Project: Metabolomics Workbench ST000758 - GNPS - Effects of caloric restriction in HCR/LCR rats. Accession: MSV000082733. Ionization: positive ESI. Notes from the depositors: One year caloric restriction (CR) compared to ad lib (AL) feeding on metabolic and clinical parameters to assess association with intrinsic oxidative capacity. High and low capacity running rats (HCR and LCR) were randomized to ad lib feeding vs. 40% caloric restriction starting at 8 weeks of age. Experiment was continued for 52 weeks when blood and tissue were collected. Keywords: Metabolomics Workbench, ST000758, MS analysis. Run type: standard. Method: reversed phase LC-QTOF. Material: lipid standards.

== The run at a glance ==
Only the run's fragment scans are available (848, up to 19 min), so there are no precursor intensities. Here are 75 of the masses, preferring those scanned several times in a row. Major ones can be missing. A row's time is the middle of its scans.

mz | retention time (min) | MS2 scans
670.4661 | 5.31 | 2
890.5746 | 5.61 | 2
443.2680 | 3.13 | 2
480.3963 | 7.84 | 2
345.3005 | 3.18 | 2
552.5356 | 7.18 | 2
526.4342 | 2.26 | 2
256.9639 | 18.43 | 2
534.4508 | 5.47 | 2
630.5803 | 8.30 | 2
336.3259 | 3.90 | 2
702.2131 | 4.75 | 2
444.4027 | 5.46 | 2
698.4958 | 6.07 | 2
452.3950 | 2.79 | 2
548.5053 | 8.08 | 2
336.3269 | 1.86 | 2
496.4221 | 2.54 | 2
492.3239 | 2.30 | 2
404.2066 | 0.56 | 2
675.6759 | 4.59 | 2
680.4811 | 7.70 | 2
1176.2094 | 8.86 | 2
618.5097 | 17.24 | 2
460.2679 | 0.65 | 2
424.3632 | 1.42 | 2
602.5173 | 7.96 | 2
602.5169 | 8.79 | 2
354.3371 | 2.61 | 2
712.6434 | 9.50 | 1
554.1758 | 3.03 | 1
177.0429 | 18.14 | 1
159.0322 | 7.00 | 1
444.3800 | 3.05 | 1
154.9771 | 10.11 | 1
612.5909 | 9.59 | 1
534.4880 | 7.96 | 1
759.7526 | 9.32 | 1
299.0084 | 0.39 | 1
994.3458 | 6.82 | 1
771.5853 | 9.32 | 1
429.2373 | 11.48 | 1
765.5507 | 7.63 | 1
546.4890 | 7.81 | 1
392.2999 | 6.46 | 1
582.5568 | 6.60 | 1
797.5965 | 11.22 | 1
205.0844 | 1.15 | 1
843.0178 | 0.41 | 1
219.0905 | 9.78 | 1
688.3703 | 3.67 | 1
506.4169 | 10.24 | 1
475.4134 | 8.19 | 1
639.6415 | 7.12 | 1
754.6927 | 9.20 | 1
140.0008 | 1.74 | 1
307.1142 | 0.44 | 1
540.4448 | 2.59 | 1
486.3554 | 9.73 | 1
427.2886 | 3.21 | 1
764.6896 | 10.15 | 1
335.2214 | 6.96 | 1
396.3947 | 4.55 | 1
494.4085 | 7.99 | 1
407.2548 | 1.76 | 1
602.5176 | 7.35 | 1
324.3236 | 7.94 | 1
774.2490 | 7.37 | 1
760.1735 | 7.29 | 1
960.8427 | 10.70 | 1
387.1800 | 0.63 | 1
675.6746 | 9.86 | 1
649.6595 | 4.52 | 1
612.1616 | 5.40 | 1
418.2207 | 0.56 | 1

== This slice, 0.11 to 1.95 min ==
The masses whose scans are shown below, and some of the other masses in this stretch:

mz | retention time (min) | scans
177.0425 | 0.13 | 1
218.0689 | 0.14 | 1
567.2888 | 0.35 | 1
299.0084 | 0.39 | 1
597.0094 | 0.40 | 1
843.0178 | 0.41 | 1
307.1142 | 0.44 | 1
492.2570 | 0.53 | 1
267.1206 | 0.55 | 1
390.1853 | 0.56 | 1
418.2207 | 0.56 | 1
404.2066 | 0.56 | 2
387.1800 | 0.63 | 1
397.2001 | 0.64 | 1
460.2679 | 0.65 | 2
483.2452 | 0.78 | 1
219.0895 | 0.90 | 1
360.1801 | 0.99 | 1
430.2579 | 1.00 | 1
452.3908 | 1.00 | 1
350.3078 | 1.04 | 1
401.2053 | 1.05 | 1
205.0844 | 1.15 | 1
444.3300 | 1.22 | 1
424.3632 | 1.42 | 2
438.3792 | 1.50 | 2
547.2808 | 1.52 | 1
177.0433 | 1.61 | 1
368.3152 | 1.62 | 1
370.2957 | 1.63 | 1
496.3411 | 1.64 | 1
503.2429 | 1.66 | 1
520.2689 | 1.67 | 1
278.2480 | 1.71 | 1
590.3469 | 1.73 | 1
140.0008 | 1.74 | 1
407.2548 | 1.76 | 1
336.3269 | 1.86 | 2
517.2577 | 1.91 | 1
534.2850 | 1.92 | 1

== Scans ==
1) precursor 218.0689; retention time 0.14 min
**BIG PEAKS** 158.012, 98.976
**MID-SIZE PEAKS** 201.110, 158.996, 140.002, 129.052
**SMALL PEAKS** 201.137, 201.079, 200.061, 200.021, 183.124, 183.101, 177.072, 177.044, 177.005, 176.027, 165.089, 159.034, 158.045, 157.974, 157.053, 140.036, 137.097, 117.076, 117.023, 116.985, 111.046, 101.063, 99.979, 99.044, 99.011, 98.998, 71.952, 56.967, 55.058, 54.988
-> Reads as calcium adduct ion (CaC7H16NO4+). Estimated probability 0.62.

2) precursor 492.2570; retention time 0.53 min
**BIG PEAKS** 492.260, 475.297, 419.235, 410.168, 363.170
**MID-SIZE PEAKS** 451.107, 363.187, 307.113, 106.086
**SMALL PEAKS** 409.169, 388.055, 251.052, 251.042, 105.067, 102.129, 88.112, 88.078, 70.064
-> Small ions: 106.086 C4H12NO2+, 102.129 C6H16N+. No formula scored well. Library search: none.

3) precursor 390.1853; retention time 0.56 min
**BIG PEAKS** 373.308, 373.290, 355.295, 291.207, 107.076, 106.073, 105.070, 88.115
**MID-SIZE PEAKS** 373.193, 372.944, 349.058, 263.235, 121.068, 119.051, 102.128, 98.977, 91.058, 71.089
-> Small ions: 105.070 C8H9+, 102.128 C6H16N+. No formula scored well. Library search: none.

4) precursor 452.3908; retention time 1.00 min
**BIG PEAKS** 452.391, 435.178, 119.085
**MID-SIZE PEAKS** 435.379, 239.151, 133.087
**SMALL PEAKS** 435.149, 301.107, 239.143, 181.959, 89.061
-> Small ions: 133.087 C6H13O3+, 119.085 C9H11+. No formula scored well. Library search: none.

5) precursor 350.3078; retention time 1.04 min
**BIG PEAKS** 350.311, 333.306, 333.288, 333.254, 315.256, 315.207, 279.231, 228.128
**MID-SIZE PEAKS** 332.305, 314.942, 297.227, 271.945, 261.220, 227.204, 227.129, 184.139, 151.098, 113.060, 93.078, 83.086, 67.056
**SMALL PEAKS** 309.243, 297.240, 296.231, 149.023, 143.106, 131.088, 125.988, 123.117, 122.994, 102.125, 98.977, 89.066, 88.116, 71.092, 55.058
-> Small ions: 113.060 C6H9O2+, 83.086 C6H11+. No formula scored well. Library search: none.

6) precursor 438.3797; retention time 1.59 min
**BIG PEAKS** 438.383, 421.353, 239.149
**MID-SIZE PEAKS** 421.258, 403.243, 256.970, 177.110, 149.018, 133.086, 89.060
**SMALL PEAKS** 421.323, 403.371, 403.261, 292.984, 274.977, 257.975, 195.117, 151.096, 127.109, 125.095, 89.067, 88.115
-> Losses from the precursor: NH3 to 421.353. Small ions: 89.060 C4H9O2+. No formula scored well. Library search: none.

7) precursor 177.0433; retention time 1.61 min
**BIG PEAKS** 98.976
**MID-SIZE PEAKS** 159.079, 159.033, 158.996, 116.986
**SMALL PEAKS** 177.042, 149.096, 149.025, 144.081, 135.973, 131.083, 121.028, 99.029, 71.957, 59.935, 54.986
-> Likely metal adduct ion. Estimated probability 0.84.

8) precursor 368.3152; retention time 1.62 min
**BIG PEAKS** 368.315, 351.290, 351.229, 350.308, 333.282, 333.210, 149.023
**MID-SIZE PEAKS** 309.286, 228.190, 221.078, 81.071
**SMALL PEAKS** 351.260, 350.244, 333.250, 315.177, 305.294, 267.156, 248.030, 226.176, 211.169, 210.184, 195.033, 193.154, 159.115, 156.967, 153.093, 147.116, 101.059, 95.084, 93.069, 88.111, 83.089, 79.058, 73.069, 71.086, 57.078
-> Best ion formula, uncertain: C22H42NO3+.

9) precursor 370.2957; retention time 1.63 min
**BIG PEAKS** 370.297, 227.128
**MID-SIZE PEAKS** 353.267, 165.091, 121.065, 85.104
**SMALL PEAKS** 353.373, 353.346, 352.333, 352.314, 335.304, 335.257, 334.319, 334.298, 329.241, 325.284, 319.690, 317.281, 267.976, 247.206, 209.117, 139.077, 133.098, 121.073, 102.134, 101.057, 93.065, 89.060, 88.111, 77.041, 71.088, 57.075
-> Best ion formula, uncertain: C21H40NO4+. The call may need more than this one scan. Estimated probability 0.64.
Annotated peaks:
  370.297 C21H40NO4+ precursor
  353.267 C21H37O4+
  227.128 C12H19O4+
  165.091 C10H13O2+
  121.065 C8H9O+

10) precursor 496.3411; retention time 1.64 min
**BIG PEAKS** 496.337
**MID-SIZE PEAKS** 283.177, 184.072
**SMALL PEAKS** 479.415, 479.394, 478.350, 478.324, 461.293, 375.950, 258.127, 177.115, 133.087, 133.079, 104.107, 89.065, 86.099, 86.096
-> Composition C24H51NO7P+; not identified further. Possibly formed in the source.

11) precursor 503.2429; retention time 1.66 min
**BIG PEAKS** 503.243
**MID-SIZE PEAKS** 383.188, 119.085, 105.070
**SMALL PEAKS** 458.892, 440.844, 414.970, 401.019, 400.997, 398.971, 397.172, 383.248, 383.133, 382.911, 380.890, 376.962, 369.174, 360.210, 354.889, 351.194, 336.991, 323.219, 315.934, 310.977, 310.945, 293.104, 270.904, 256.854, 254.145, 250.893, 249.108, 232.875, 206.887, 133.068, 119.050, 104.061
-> Small ions: 119.085 C9H11+, 105.070 C8H9+. No formula scored well. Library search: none.

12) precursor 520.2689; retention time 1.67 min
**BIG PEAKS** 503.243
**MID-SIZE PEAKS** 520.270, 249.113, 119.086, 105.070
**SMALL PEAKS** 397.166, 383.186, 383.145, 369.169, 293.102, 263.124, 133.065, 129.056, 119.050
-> Best ion formula, uncertain: C31H38NO6+. Estimated probability 0.58.
Annotated peaks:
  520.270 C31H38NO6+ precursor
  503.243 C31H35O6+
  383.186 C23H27O5+
  369.169 C22H25O5+
  249.113 C14H17O4+
  119.086 C9H11+
  105.070 C8H9+

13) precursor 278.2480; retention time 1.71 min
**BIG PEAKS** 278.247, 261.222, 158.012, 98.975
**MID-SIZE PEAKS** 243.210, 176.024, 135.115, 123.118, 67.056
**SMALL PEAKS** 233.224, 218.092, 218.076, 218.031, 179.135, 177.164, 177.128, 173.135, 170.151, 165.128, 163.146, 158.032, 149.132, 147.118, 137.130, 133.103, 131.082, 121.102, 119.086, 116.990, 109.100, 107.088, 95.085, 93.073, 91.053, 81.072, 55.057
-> Best ion formula, uncertain: C18H32NO+.

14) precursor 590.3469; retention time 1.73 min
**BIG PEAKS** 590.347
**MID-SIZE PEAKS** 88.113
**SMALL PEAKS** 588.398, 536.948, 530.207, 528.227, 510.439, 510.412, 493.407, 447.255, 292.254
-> Small ions: 88.113 C5H14N+. Tentative formulas, best first: C36H48NO6+, score 0.19. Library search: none.

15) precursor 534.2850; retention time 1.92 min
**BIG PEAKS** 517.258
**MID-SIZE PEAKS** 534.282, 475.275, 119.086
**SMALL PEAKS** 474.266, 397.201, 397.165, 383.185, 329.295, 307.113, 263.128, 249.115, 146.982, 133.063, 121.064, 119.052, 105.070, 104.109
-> Losses from the precursor: NH3 to 517.258. Tentative formulas, best first: C24H44N3O8S+, score 0.64. Under C24H44N3O8S+: assigned ions: 517.258 C24H41N2O8S+, 474.266 C22H40N3O6S+, 397.201 C16H33N2O7S+, 383.185 C15H31N2O7S+, 263.128 C15H19O4+, 119.086 C9H11+. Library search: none.

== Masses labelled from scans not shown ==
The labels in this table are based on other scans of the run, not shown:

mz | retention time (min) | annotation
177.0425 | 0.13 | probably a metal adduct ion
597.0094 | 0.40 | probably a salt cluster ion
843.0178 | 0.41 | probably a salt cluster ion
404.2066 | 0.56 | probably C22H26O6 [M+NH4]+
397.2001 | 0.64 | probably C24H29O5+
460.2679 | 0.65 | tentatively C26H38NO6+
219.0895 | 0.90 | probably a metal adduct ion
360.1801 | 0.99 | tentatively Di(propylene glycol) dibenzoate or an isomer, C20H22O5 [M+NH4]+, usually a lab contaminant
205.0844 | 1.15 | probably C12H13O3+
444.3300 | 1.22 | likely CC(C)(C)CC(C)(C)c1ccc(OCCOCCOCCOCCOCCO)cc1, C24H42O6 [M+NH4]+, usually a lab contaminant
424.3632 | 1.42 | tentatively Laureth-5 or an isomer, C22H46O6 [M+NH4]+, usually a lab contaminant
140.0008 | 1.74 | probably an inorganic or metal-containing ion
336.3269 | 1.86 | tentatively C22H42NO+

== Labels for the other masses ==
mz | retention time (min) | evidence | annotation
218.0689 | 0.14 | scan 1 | probably a calcium adduct ion
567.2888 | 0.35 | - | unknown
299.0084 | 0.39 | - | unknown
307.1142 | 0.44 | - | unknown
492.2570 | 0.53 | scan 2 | unknown
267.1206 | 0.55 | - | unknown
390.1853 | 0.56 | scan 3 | unknown
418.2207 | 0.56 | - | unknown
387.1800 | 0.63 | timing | probably [M+H]+ of the molecule that gives 404.2066 (C22H26O6)
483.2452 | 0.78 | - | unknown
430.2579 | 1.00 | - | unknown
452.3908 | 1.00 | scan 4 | unknown
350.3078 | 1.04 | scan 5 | unknown
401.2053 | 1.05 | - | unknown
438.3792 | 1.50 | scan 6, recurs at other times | unknown (perhaps background, or a peak's tail)
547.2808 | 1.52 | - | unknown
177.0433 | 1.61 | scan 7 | probably a metal adduct ion
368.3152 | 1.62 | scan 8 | tentatively C22H42NO3+
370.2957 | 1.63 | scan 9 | tentatively C21H40NO4+, in a PEG-type series, so probably a contaminant
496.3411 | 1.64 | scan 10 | probably C24H51NO7P+
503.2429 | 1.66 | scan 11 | unknown
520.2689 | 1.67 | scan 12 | tentatively C31H38NO6+
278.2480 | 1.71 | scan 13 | tentatively C18H32NO+
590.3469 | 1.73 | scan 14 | unknown
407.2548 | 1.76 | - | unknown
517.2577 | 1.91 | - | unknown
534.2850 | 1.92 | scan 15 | unknown

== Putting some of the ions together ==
- At 0.56 min, 2 masses probably come from one molecule, C22H26O6: 404.2066 [M+NH4]+ and 387.1800 [M+H]+.